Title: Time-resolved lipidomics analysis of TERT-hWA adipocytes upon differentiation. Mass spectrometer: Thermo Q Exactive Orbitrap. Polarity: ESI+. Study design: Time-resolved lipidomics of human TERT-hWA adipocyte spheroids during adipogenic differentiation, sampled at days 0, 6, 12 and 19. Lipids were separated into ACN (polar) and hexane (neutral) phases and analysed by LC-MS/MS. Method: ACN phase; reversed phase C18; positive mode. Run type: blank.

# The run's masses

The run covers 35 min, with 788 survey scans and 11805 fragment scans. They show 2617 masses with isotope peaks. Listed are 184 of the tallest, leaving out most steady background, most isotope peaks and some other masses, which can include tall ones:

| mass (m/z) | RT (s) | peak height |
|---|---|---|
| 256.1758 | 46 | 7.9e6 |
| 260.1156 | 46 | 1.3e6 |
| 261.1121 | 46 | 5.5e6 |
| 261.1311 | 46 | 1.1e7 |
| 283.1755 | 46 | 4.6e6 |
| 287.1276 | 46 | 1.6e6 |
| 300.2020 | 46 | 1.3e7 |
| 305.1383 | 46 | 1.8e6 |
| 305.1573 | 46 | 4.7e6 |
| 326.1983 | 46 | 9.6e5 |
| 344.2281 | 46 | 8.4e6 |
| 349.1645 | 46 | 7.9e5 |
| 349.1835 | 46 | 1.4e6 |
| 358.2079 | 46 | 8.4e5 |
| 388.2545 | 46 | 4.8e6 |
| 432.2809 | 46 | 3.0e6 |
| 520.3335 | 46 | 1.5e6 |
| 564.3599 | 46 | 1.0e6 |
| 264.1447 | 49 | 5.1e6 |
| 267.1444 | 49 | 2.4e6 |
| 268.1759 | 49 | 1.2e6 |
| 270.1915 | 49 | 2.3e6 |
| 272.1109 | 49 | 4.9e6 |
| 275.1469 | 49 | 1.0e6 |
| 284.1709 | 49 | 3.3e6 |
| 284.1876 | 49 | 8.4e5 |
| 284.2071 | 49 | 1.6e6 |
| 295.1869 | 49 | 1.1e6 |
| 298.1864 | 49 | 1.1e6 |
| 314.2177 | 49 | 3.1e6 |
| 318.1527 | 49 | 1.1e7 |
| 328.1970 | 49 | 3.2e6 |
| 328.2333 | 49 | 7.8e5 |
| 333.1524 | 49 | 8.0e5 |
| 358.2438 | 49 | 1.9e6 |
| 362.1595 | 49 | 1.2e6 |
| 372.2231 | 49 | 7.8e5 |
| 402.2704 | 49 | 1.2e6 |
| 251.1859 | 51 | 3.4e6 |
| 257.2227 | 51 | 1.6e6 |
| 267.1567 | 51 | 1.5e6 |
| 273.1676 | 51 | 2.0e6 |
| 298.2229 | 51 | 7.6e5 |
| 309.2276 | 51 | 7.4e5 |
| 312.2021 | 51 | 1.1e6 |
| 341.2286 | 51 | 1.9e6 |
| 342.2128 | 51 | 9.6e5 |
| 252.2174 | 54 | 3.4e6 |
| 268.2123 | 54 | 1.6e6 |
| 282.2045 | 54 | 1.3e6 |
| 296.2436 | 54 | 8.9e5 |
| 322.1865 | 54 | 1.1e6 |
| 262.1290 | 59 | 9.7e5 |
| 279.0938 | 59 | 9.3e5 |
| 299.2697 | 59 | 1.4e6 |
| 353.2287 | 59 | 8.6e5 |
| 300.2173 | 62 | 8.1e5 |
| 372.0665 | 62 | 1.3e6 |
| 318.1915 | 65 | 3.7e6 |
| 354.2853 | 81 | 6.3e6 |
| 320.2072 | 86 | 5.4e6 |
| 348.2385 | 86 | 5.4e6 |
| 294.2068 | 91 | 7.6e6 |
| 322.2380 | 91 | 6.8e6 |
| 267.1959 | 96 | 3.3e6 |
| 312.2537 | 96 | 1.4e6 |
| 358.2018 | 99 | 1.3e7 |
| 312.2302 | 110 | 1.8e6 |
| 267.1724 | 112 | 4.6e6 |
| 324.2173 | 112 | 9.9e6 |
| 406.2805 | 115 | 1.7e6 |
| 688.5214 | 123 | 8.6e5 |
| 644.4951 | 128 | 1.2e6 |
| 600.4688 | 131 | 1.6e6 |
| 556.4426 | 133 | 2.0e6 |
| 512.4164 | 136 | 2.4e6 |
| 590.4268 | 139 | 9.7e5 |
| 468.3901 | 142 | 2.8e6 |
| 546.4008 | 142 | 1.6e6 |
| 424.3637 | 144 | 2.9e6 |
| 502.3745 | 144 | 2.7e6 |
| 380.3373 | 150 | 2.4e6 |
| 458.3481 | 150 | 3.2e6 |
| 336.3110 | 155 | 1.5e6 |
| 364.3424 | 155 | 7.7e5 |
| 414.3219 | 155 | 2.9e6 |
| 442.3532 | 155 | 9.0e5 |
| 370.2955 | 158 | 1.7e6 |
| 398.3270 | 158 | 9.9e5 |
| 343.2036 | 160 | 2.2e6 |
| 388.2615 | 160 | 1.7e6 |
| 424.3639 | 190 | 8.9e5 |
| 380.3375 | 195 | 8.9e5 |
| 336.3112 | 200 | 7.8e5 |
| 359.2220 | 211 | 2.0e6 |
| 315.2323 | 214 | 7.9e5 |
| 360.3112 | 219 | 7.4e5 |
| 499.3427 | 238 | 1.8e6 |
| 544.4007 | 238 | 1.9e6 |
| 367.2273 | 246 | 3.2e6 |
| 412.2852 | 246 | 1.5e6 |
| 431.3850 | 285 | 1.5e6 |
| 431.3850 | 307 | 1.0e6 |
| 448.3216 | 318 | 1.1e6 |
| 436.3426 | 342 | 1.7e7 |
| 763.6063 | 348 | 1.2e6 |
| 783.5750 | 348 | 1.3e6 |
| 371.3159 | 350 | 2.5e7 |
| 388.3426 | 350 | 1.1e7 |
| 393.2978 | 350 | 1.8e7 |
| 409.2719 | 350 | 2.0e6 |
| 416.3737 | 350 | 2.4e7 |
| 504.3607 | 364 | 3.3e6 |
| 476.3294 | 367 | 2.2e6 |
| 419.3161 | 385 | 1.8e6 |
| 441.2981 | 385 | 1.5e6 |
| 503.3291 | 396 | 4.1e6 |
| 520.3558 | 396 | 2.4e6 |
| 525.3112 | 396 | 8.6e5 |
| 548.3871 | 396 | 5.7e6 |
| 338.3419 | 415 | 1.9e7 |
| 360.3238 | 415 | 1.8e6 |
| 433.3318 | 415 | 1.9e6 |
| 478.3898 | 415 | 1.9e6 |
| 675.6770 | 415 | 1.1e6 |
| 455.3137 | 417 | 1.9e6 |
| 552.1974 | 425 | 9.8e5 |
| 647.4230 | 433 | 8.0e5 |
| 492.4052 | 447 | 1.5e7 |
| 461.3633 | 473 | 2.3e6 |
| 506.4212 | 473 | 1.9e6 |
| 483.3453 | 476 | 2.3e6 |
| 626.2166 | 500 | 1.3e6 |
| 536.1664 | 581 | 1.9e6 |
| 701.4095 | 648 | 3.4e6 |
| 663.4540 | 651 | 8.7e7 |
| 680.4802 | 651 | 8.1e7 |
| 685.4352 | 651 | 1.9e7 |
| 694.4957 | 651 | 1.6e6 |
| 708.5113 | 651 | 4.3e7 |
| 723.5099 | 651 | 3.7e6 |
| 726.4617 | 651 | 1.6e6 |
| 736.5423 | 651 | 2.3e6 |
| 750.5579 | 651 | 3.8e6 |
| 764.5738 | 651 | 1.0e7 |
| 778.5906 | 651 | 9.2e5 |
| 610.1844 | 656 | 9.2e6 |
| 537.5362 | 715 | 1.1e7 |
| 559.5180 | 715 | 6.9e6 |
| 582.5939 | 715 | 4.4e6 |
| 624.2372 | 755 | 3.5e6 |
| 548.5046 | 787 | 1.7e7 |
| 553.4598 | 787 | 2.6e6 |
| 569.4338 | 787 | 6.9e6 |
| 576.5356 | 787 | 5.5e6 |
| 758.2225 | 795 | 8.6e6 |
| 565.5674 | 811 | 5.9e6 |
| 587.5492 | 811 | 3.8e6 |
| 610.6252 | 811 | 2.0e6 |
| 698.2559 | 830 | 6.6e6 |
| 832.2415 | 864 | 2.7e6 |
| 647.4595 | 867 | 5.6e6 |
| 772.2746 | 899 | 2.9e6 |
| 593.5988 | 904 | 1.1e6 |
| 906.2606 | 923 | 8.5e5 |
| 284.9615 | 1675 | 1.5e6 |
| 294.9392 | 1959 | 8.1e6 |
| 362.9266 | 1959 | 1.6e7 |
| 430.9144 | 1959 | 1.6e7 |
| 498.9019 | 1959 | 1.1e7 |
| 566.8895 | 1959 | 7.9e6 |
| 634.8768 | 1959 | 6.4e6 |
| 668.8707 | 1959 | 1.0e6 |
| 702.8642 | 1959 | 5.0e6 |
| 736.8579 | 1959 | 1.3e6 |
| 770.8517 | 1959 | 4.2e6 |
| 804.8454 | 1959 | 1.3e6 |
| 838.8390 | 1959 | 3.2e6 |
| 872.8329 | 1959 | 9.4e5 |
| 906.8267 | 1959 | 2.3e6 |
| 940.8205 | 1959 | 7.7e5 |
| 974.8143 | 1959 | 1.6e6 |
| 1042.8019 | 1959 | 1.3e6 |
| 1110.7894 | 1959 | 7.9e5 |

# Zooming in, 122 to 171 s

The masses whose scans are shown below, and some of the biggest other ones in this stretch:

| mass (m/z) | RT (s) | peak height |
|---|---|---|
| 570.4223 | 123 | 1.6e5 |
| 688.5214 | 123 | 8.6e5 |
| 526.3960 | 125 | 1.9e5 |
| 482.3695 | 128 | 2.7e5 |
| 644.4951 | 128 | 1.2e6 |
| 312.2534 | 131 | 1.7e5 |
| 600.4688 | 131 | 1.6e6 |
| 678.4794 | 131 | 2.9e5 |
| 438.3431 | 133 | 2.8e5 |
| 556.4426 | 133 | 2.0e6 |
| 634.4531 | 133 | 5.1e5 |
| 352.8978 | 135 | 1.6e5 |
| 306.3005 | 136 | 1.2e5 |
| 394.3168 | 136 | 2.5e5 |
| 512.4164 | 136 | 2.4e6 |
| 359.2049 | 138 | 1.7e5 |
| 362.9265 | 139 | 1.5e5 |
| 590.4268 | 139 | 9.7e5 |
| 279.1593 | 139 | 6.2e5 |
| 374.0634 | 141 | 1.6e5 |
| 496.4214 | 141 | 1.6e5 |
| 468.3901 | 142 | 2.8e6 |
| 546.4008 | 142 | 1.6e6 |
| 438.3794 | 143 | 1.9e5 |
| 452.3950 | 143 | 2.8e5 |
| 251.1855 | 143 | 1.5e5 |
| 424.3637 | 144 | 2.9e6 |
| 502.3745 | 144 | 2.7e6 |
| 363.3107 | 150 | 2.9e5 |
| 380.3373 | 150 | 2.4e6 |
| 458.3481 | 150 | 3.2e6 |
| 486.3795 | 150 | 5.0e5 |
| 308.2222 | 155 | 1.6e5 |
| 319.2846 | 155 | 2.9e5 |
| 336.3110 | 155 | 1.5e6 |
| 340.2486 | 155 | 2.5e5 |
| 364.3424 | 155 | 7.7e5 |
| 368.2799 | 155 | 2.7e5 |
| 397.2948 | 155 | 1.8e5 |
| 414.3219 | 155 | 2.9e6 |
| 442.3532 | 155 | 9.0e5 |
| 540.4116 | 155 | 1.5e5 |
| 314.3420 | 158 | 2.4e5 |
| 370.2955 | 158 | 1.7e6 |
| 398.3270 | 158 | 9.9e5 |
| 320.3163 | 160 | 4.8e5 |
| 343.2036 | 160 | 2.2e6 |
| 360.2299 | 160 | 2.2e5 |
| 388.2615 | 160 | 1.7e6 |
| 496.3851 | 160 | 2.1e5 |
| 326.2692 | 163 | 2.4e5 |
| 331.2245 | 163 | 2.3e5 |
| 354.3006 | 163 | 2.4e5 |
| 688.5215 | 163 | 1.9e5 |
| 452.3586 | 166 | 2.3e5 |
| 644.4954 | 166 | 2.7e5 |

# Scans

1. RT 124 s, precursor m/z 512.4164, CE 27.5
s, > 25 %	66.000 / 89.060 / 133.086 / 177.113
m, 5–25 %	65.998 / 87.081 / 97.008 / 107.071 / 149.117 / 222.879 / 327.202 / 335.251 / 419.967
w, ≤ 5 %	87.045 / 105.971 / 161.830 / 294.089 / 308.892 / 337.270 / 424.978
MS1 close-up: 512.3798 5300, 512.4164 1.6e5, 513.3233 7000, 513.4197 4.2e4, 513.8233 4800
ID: Likely formula C26H54O8 ([M+NH4]+, ion C26H58NO8+). Likely class: Organooxygen compounds.
Peaks:
  87.045 C4H7O2+
  87.081 C5H11O+
  89.060 C4H9O2+
  107.071 C4H11O3+
  133.086 C6H13O3+
  149.117 C7H17O3+
  177.113 C8H17O4+
  327.202 C14H31O8+

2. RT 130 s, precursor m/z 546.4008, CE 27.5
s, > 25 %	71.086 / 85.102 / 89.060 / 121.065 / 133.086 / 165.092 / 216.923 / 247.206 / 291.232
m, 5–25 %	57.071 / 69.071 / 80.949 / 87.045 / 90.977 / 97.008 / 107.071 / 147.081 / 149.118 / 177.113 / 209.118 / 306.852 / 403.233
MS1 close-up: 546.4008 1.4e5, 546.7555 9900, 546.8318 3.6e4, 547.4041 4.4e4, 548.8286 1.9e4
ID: Likely formula C29H52O8 ([M+NH4]+, ion C29H56NO8+).
Possible structures for C29H52O8 [M+NH4]+ (probability):
  CCCCCCCCCc1ccc(OCCOCCOCCOCCOCCOCCOCCO)cc1: 0.49
  CCCCCCC(C)(C)c1ccc(OCCOCCOCCOCCOCCOCCOCCO)cc1: 0.06
  CCC(C)CCC(CC)c1ccc(OCCOCCOCCOCCOCCOCCOCCO)cc1: 0.05
  CC(C)CCCCCCc1ccc(OCCOCCOCCOCCOCCOCCOCCO)cc1: 0.03
  other: 0.37
Peaks:
  57.071 C4H9+
  69.071 C5H9+
  71.086 C5H11+
  85.102 C6H13+
  87.045 C4H7O2+
  107.071 C4H11O3+
  121.065 C8H9O+
  147.081 C10H11O+
  149.118 C7H17O3+
  165.092 C10H13O2+
  209.118 C12H17O3+
  247.206 C17H27O+
  291.232 C19H31O2+
  403.233 C20H35O8+

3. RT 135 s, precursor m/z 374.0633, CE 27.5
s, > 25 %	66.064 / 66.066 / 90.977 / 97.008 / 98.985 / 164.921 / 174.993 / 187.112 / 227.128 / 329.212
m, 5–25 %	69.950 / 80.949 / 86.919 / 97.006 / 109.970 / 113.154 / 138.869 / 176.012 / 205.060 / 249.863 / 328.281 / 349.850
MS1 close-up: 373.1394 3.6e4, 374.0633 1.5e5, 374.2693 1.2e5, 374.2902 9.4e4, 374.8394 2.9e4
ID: Reads as inorganic or metal-containing ion. This scan alone may not settle the call. The spectrum may be mixed.

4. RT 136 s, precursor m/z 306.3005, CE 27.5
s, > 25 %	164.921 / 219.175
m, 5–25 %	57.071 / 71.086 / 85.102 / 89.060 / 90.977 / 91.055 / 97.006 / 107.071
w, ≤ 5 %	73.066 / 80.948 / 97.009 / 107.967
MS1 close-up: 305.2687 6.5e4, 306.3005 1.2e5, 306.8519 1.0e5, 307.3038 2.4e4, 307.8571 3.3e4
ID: Likely formula C17H36O3 ([M+NH4]+, ion C17H40NO3+). Some main peaks are unassigned, so the spectrum may be mixed.

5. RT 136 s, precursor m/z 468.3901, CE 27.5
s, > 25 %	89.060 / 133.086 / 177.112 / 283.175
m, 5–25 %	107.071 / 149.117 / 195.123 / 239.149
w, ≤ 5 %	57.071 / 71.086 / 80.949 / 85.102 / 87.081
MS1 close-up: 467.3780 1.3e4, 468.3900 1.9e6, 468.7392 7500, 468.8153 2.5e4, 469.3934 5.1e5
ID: Likely formula C24H50O7 ([M+NH4]+, ion C24H54NO7+). Likely class: Organooxygen compounds.
Possible structures for C24H50O7 [M+NH4]+ (probability):
  Hexaethylene glycol monododecyl ether, CCCCCCCCCCCCOCCOCCOCCOCCOCCOCCO: 0.19
  other: 0.81
Peaks:
  57.071 C4H9+
  71.086 C5H11+
  107.071 C4H11O3+
  149.117 C7H17O3+
  195.123 C8H19O5+
  239.149 C10H23O6+
  283.175 C12H27O7+

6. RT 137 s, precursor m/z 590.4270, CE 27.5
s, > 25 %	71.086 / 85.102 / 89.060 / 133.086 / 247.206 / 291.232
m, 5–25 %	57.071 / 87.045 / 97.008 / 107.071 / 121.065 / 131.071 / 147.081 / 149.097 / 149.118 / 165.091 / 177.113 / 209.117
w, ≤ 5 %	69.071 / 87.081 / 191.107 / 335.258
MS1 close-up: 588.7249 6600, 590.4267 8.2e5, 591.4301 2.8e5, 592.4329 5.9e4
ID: [M+NH4]+ of C31H56O9; a weak lead is CCCCCCCCCc1ccc(OCCOCCOCCOCCOCCOCCOCCOCCO)cc1 or something close to it. Likely class: Phenol ethers.
Possible structures for C31H56O9 [M+NH4]+ (probability):
  CCCCCCCCCc1ccc(OCCOCCOCCOCCOCCOCCOCCOCCO)cc1: 0.30
  CCCCCCC(C)(C)c1ccc(OCCOCCOCCOCCOCCOCCOCCOCCO)cc1: 0.20
  other: 0.50
Peaks:
  57.071 C4H9+
  69.071 C5H9+
  71.086 C5H11+
  85.102 C6H13+
  87.045 C4H7O2+
  87.081 C5H11O+
  107.071 C4H11O3+
  121.065 C8H9O+
  131.071 C6H11O3+
  147.081 C10H11O+
  149.097 C10H13O+
  149.118 C7H17O3+
  165.091 C10H13O2+
  191.107 C12H15O2+
  209.117 C12H17O3+
  247.206 C17H27O+
  291.232 C19H31O2+

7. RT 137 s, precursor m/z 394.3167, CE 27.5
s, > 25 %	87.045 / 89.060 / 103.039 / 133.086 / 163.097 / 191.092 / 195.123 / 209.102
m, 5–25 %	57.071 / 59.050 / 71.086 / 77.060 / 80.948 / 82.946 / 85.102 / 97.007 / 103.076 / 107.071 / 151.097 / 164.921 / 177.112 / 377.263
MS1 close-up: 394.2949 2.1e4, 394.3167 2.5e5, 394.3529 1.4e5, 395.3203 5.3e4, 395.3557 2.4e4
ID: Likely formula C20H40O6 ([M+NH4]+, ion C20H44NO6+).
Possible structures for C20H40O6 [M+NH4]+ (probability):
  2-[2-[2-(2-dodecoxyethoxy)ethoxy]ethoxy]acetic acid, CCCCCCCCCCCCOCCOCCOCCOCC(=O)O: 0.11
  CCCCCCCCCCCCOC(=O)COCCOCCOCCO (in silico): 0.09
  other: 0.80
Peaks:
  57.071 C4H9+
  59.050 C3H7O+
  71.086 C5H11+
  77.060 C3H9O2+
  85.102 C6H13+
  87.045 C4H7O2+
  89.060 C4H9O2+
  103.039 C4H7O3+
  103.076 C5H11O2+
  107.071 C4H11O3+
  133.086 C6H13O3+
  151.097 C6H15O4+
  163.097 C7H15O4+
  177.112 C8H17O4+
  191.092 C8H15O5+
  195.123 C8H19O5+
  209.102 C8H17O6+

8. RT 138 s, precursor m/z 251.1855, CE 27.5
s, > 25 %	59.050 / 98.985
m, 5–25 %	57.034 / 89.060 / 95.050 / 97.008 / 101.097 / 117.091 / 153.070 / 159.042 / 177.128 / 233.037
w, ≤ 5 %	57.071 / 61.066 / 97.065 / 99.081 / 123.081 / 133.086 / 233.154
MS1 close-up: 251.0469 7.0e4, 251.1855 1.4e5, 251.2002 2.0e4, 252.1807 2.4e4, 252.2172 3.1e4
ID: Likely formula C12H26O5 ([M+H]+, ion C12H27O5+). Likely class: Organooxygen compounds.
Possible structures for C12H26O5 [M+H]+ (probability):
  Tetrapropylene glycol, CC(O)COC(C)COC(C)COC(C)CO: 0.31
  1-[2-[2-(2-hydroxypropoxy)propoxy]propoxy]propan-2-ol, CC(O)COCC(C)OCC(C)OCC(C)O: 0.06
  3-[3-[3-(3-hydroxypropoxy)propoxy]propoxy]propan-1-ol, OCCCOCCCOCCCOCCCO: 0.05
  CC(O)COC(C)COCC(C)OCC(C)O: 0.03
  other: 0.55
Peaks:
  57.034 C3H5O+
  57.071 C4H9+
  59.050 C3H7O+
  89.060 C4H9O2+
  95.050 C6H7O+
  101.097 C6H13O+
  117.091 C6H13O2+
  123.081 C8H11O+
  133.086 C6H13O3+

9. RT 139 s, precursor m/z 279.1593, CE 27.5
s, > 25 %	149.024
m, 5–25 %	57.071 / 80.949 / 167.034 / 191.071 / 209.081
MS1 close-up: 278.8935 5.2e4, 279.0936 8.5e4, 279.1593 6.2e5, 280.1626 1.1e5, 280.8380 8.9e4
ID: Likely formula C16H22O4 ([M+H]+, ion C16H23O4+). Likely class: Benzene and substituted derivatives.
Possible structures for C16H22O4 [M+H]+ (probability):
  2-O-pentan-2-yl 1-O-propyl benzene-1,2-dicarboxylate, CCCOC(=O)c1ccccc1C(=O)OC(C)CCC: 0.06
  Dibutyl phthalate, CCCCOC(=O)c1ccccc1C(=O)OCCCC: 0.04
  Diisobutyl phthalate, CC(C)COC(=O)c1ccccc1C(=O)OCC(C)C: 0.03
  other: 0.87
Peaks:
  57.071 C4H9+
  149.024 C8H5O3+
  167.034 C8H7O4+
  191.071 C11H11O3+ (C5H12O lost)
  209.081 C11H13O4+ (C5H10 lost)

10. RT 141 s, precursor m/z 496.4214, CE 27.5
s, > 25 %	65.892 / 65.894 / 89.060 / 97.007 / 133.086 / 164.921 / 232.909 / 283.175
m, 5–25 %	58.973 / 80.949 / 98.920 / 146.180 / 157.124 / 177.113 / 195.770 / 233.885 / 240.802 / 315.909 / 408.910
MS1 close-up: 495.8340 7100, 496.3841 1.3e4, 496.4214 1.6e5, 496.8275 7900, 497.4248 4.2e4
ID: Likely formula C26H54O7 ([M+NH4]+, ion C26H58NO7+). This scan alone may not settle the call.
Possible structures for C26H54O7 [M+NH4]+ (probability):
  3,6,9,12,15,18-Hexaoxadotriacontan-1-ol, CCCCCCCCCCCCCCOCCOCCOCCOCCOCCOCCO: 0.28
  CCCCCCCCCCCCC(C)OCCOCCOCCOCCOCCOCCO (in silico): 0.05
  other: 0.67
Peaks:
  283.175 C12H27O7+

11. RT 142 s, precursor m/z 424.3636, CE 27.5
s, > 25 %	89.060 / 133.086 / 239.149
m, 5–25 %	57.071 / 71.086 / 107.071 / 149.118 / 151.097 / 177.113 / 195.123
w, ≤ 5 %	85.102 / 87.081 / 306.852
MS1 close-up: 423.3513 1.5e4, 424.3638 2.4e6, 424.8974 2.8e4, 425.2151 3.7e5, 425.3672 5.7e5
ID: Likely Laureth-5, CCCCCCCCCCCCOCCOCCOCCOCCOCCO or a close isomer (C22H46O6, [M+NH4]+). Likely class: Organooxygen compounds.
Possible structures for C22H46O6 [M+NH4]+ (probability):
  Laureth-5, CCCCCCCCCCCCOCCOCCOCCOCCOCCO: 0.48
  CCCCCCCCCCC(C)OCCOCCOCCOCCOCCO: 0.17
  CCCCCCCCCC(CC)OCCOCCOCCOCCOCCO: 0.09
  CCCCCCCC(CCCC)OCCOCCOCCOCCOCCO: 0.04
  other: 0.22
Peaks:
  57.071 C4H9+
  71.086 C5H11+
  85.102 C6H13+
  107.071 C4H11O3+
  149.118 C7H17O3+
  151.097 C6H15O4+
  195.123 C8H19O5+
  239.149 C10H23O6+

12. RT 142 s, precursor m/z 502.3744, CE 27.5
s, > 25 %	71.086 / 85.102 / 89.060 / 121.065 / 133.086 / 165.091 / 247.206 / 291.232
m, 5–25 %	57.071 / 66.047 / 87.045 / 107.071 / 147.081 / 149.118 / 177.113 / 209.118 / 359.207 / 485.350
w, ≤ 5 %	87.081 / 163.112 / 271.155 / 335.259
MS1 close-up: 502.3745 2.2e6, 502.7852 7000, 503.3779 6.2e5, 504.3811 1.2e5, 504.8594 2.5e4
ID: [M+NH4]+ of C27H48O7; a weak lead is CCCCCCCCCc1ccc(OCCOCCOCCOCCOCCOCCO)cc1 or something close to it. Likely class: Phenol ethers.
Possible structures for C27H48O7 [M+NH4]+ (probability):
  CCCCCCCCCc1ccc(OCCOCCOCCOCCOCCOCCO)cc1: 0.41
  CCCCCCC(C)(C)c1ccc(OCCOCCOCCOCCOCCOCCO)cc1: 0.15
  CCCCCCCCCc1ccccc1OCCOCCOCCOCCOCCOCCO: 0.05
  other: 0.39
Peaks:
  57.071 C4H9+
  71.086 C5H11+
  85.102 C6H13+
  87.045 C4H7O2+
  87.081 C5H11O+
  107.071 C4H11O3+
  121.065 C8H9O+
  147.081 C10H11O+
  149.118 C7H17O3+
  165.091 C10H13O2+
  209.118 C12H17O3+
  247.206 C17H27O+
  359.207 C18H31O7+
  485.350 C27H49O7+ (NH3 lost)

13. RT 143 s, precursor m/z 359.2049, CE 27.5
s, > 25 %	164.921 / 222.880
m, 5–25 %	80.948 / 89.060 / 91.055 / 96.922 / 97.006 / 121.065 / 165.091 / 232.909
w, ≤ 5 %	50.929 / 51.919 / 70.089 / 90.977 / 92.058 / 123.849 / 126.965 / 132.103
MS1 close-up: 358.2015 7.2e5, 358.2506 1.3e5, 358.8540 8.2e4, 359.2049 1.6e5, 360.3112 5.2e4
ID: Composition C21H28NO4+; not identified further. What was isolated is the M+1 isotope of that ion.

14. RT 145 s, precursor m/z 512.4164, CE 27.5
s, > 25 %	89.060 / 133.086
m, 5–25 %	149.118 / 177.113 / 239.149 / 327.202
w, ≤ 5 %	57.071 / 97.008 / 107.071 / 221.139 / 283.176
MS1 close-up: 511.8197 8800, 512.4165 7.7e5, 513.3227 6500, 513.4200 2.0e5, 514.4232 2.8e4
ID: Likely formula C26H54O8 ([M+NH4]+, ion C26H58NO8+). Likely class: Organooxygen compounds.
Possible structures for C26H54O8 [M+NH4]+ (probability):
  Dodecylheptaglycol, CCCCCCCCCCCCOCCOCCOCCOCCOCCOCCOCCO: 0.32
  CCCCCCCCCCC(C)OCCOCCOCCOCCOCCOCCOCCO (in silico): 0.04
  other: 0.64
Peaks:
  89.060 C4H9O2+
  107.071 C4H11O3+
  133.086 C6H13O3+
  149.118 C7H17O3+
  177.113 C8H17O4+
  239.149 C10H23O6+
  327.202 C14H31O8+

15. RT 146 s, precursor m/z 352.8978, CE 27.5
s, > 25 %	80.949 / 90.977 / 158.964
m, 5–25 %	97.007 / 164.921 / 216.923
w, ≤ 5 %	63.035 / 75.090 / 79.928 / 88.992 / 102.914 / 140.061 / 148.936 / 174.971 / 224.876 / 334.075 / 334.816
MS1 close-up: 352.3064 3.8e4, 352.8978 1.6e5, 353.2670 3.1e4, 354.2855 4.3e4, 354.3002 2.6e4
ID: Reads as inorganic or metal-containing ion.

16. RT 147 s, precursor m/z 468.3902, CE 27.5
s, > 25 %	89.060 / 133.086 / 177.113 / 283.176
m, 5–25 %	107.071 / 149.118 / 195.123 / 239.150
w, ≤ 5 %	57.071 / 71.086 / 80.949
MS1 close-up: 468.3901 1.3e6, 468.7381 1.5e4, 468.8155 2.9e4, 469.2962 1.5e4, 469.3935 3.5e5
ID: Likely formula C24H50O7 ([M+NH4]+, ion C24H54NO7+). Likely class: Organooxygen compounds.
Possible structures for C24H50O7 [M+NH4]+ (probability):
  Hexaethylene glycol monododecyl ether, CCCCCCCCCCCCOCCOCCOCCOCCOCCOCCO: 0.38
  CCCCCCCCCCC(C)OCCOCCOCCOCCOCCOCCO (in silico): 0.05
  other: 0.57
Peaks:
  57.071 C4H9+
  71.086 C5H11+
  107.071 C4H11O3+
  149.118 C7H17O3+
  195.123 C8H19O5+
  239.150 C10H23O6+
  283.176 C12H27O7+

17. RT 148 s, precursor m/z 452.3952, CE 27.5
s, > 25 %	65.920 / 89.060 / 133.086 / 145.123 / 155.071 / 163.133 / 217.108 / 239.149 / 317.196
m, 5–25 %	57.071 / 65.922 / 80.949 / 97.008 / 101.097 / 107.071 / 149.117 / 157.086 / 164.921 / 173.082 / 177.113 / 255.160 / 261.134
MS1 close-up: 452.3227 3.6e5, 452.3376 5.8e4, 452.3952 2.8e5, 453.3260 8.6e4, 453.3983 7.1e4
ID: Likely formula C24H50O6 ([M+NH4]+, ion C24H54NO6+). The spectrum may be mixed.
Possible structures for C24H50O6 [M+NH4]+ (probability):
  CCCCCCCCCCCCCCOCCOCCOCCOCCOCCO: 0.19
  CCCCCCCCCCOCCOCCOCCOCCOCCOCCCC: 0.09
  other: 0.72
Peaks:
  57.071 C4H9+
  101.097 C6H13O+
  107.071 C4H11O3+
  145.123 C8H17O2+
  149.117 C7H17O3+
  155.071 C8H11O3+
  157.086 C8H13O3+
  163.133 C8H19O3+
  173.082 C8H13O4+
  239.149 C10H23O6+

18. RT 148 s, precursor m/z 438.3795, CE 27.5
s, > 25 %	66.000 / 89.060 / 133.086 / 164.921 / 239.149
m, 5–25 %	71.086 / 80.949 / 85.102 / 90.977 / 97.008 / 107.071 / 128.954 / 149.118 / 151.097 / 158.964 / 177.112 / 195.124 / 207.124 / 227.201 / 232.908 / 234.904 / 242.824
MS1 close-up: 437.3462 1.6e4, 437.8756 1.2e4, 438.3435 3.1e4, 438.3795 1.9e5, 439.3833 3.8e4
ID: Likely formula C23H48O6 ([M+NH4]+, ion C23H52NO6+). Likely class: Organooxygen compounds.
Possible structures for C23H48O6 [M+NH4]+ (probability):
  2-[2-[2-[2-(2-tridecoxyethoxy)ethoxy]ethoxy]ethoxy]ethanol, CCCCCCCCCCCCCOCCOCCOCCOCCOCCO: 0.15
  CCCCCCCCCCCC(C)OCCOCCOCCOCCOCCO (in silico): 0.08
  other: 0.77
Peaks:
  71.086 C5H11+
  85.102 C6H13+
  107.071 C4H11O3+
  149.118 C7H17O3+
  151.097 C6H15O4+
  195.124 C8H19O5+
  207.124 C9H19O5+
  227.201 C14H27O2+
  239.149 C10H23O6+

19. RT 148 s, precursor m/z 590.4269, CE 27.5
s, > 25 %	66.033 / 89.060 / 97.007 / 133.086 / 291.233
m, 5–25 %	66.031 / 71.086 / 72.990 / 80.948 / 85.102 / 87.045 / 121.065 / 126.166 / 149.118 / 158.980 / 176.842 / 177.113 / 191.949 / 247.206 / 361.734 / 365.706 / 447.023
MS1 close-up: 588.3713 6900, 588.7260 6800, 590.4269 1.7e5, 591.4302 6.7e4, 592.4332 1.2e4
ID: Likely formula C31H56O9 ([M+NH4]+, ion C31H60NO9+). Likely class: Phenol ethers.
Possible structures for C31H56O9 [M+NH4]+ (probability):
  CCCCCCCCCc1ccc(OCCOCCOCCOCCOCCOCCOCCOCCO)cc1: 0.45
  other: 0.55
Peaks:
  71.086 C5H11+
  85.102 C6H13+
  87.045 C4H7O2+
  121.065 C8H9O+
  149.118 C7H17O3+
  247.206 C17H27O+
  291.233 C19H31O2+

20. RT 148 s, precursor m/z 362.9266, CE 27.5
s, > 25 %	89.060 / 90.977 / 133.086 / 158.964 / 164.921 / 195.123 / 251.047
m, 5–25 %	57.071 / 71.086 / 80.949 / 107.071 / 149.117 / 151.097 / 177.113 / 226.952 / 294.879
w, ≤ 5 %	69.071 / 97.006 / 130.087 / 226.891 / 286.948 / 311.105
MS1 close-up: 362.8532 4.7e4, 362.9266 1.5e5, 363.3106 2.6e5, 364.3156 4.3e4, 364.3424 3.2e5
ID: Reads as salt cluster ion. This scan alone may not settle the call. The spectrum may be mixed.

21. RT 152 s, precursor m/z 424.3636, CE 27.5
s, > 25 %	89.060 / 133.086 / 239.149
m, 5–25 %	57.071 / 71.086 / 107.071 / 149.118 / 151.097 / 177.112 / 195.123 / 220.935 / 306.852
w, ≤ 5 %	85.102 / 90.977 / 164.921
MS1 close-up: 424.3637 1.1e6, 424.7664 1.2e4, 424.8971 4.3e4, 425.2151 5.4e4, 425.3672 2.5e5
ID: Likely Laureth-5, CCCCCCCCCCCCOCCOCCOCCOCCOCCO or a close isomer (C22H46O6, [M+NH4]+).
Possible structures for C22H46O6 [M+NH4]+ (probability):
  Laureth-5, CCCCCCCCCCCCOCCOCCOCCOCCOCCO: 0.48
  CCCCCCCCCCC(C)OCCOCCOCCOCCOCCO: 0.17
  CCCCCCCCCC(CC)OCCOCCOCCOCCOCCO: 0.09
  CCCCCCCC(CCCC)OCCOCCOCCOCCOCCO: 0.04
  other: 0.22
Peaks:
  57.071 C4H9+
  71.086 C5H11+
  85.102 C6H13+
  107.071 C4H11O3+
  149.118 C7H17O3+
  151.097 C6H15O4+
  195.123 C8H19O5+
  239.149 C10H23O6+

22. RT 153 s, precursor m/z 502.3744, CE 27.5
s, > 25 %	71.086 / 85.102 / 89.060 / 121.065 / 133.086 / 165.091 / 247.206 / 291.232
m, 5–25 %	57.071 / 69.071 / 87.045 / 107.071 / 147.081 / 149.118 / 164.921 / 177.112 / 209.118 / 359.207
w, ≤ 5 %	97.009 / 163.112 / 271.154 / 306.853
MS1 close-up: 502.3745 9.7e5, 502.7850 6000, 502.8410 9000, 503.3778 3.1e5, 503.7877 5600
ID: [M+NH4]+ of C27H48O7; a weak lead is CCCCCCCCCc1ccc(OCCOCCOCCOCCOCCOCCO)cc1 or something close to it. Likely class: Phenol ethers.
Possible structures for C27H48O7 [M+NH4]+ (probability):
  CCCCCCCCCc1ccc(OCCOCCOCCOCCOCCOCCO)cc1: 0.41
  CCCCCCC(C)(C)c1ccc(OCCOCCOCCOCCOCCOCCO)cc1: 0.15
  CCCCCCCCCc1ccccc1OCCOCCOCCOCCOCCOCCO: 0.05
  other: 0.39
Peaks:
  57.071 C4H9+
  69.071 C5H9+
  71.086 C5H11+
  85.102 C6H13+
  87.045 C4H7O2+
  107.071 C4H11O3+
  121.065 C8H9O+
  147.081 C10H11O+
  149.118 C7H17O3+
  163.112 C11H15O+
  165.091 C10H13O2+
  209.118 C12H17O3+
  247.206 C17H27O+
  271.154 C14H23O5+
  359.207 C18H31O7+

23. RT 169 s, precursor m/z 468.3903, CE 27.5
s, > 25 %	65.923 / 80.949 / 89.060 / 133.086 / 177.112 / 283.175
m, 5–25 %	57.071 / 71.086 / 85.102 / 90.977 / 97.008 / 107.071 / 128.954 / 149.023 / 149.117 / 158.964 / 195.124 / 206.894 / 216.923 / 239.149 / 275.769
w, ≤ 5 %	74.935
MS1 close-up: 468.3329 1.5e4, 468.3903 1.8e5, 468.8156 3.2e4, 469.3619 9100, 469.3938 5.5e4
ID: Likely formula C24H50O7 ([M+NH4]+, ion C24H54NO7+). Likely class: Organooxygen compounds.
Possible structures for C24H50O7 [M+NH4]+ (probability):
  Hexaethylene glycol monododecyl ether, CCCCCCCCCCCCOCCOCCOCCOCCOCCOCCO: 0.14
  CCCCCCCCCCC(C)OCCOCCOCCOCCOCCOCCO (in silico): 0.10
  CC(C)CC(C)CC(CC(C)C)OCCOCCOCCOCCOCCOCCO: 0.05
  other: 0.71
Peaks:
  57.071 C4H9+
  71.086 C5H11+
  85.102 C6H13+
  107.071 C4H11O3+
  149.117 C7H17O3+
  195.124 C8H19O5+
  239.149 C10H23O6+
  283.175 C12H27O7+

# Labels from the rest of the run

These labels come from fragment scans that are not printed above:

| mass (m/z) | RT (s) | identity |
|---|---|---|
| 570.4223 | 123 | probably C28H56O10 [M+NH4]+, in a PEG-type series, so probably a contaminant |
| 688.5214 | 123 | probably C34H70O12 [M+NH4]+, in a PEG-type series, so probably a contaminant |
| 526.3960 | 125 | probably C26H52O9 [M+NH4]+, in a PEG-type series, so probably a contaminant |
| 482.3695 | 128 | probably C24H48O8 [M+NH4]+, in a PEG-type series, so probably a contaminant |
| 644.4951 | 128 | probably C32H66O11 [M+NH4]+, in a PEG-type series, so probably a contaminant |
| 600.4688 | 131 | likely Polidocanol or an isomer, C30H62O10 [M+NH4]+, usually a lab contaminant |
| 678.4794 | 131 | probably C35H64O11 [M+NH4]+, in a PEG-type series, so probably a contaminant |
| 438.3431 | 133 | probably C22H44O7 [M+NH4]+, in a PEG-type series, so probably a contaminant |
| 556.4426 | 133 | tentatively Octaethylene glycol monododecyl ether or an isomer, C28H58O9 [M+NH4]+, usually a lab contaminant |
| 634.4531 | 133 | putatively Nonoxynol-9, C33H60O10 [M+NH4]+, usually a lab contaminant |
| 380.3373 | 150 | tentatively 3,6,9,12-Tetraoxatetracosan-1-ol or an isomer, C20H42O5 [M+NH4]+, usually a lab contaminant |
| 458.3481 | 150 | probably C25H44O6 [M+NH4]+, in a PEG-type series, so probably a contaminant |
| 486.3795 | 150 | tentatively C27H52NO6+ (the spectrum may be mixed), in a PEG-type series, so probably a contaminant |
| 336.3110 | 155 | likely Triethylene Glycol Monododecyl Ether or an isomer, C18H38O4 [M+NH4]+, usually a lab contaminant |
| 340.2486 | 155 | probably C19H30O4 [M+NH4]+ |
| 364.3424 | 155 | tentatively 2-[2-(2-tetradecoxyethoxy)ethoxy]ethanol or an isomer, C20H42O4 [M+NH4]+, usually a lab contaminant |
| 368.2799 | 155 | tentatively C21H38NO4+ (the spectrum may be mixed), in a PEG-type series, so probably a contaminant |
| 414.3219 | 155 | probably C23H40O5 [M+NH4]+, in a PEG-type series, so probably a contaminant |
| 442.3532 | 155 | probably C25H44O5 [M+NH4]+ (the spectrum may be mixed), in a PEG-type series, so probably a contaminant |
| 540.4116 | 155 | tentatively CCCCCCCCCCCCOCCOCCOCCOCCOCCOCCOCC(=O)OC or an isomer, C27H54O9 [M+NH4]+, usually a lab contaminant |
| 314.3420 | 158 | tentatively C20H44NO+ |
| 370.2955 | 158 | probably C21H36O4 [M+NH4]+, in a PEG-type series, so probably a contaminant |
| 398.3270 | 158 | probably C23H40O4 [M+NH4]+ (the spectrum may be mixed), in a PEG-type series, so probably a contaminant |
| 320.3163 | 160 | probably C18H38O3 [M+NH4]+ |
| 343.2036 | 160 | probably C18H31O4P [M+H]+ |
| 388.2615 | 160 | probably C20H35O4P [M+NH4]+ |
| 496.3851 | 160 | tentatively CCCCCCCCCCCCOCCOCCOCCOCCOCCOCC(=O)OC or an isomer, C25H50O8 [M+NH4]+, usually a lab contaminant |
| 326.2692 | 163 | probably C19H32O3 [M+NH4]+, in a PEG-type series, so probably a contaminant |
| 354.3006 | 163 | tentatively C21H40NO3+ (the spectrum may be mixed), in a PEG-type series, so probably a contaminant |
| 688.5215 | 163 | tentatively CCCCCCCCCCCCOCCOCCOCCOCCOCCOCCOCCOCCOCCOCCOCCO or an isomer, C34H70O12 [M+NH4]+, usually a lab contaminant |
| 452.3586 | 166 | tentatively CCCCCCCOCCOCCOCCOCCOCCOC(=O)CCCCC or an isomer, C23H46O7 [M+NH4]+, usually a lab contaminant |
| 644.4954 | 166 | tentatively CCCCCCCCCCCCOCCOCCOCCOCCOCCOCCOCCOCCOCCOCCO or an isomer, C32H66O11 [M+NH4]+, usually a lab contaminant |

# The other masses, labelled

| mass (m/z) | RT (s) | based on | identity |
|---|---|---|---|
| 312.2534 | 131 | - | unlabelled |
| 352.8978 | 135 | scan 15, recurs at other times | probably an inorganic or metal-containing ion (perhaps background, or a peak's tail) |
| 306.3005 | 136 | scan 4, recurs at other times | probably C17H36O3 [M+NH4]+ (the spectrum may be mixed) (perhaps background, or a peak's tail) |
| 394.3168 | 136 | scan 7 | probably C20H40O6 [M+NH4]+, in a PEG-type series, so probably a contaminant |
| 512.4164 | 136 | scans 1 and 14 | probably C26H54O8 [M+NH4]+, in a PEG-type series, so probably a contaminant |
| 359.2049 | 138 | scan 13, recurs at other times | perhaps an isotope peak of C21H28NO4+ (perhaps background, or a peak's tail) |
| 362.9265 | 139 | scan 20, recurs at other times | probably a salt cluster ion (perhaps background, or a peak's tail) |
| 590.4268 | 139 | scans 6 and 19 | tentatively CCCCCCCCCc1ccc(OCCOCCOCCOCCOCCOCCOCCOCCO)cc1 or an isomer, C31H56O9 [M+NH4]+, usually a lab contaminant |
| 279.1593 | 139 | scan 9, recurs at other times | probably C16H22O4 [M+H]+ (perhaps background, or a peak's tail) |
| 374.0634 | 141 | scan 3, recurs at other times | probably an inorganic or metal-containing ion (perhaps background, or a peak's tail) |
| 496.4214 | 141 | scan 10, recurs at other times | probably C26H54O7 [M+NH4]+ (perhaps background, or a peak's tail) |
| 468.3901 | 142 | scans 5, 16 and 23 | probably C24H50O7 [M+NH4]+, in a PEG-type series, so probably a contaminant |
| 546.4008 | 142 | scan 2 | probably C29H52O8 [M+NH4]+, in a PEG-type series, so probably a contaminant |
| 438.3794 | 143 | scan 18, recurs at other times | probably C23H48O6 [M+NH4]+ (perhaps background, or a peak's tail) |
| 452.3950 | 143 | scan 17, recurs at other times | probably C24H50O6 [M+NH4]+ (the spectrum may be mixed) (perhaps background, or a peak's tail) |
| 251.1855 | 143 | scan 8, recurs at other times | probably C12H26O5 [M+H]+ (perhaps background, or a peak's tail) |
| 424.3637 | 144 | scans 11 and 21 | likely Laureth-5 or an isomer, C22H46O6 [M+NH4]+, usually a lab contaminant |
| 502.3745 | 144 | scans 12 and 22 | tentatively CCCCCCCCCc1ccc(OCCOCCOCCOCCOCCOCCO)cc1 or an isomer, C27H48O7 [M+NH4]+, usually a lab contaminant |
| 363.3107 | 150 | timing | probably [M+H]+ of the molecule that gives 380.3373 (tentatively 3,6,9,12-Tetraoxatetracosan-1-ol or an isomer), usually a lab contaminant |
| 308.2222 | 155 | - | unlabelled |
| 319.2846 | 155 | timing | probably [M+H]+ of the molecule that gives 336.3110 (likely Triethylene Glycol Monododecyl Ether or an isomer), usually a lab contaminant |
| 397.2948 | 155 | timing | probably [M+H]+ of the molecule that gives 414.3219 (C23H40O5), in a PEG-type series, so probably a contaminant |
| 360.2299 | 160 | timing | probably [M+NH4]+ of the molecule that gives 343.2036 (C18H31O4P) |
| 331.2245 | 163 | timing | probably [M+Na]+ of the molecule that gives 326.2692 (C19H32O3), in a PEG-type series, so probably a contaminant |

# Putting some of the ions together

- At 150 s, 2 masses probably come from one molecule, tentatively 3,6,9,12-Tetraoxatetracosan-1-ol or an isomer (C20H42O5), usually a lab contaminant: 380.3373 [M+NH4]+ and 363.3107 [M+H]+.
- At 155 s, 2 masses probably come from one molecule, likely Triethylene Glycol Monododecyl Ether or an isomer (C18H38O4), usually a lab contaminant: 336.3110 [M+NH4]+ and 319.2846 [M+H]+.
- At 155 s, 2 masses probably come from one molecule, C23H40O5, in a PEG-type series, so probably a contaminant: 414.3219 [M+NH4]+ and 397.2948 [M+H]+.
- At 160 s, 2 masses probably come from one molecule, C18H31O4P: 343.2036 [M+H]+ and 360.2299 [M+NH4]+.
- At 163 s, 2 masses probably come from one molecule, C19H32O3, in a PEG-type series, so probably a contaminant: 326.2692 [M+NH4]+ and 331.2245 [M+Na]+.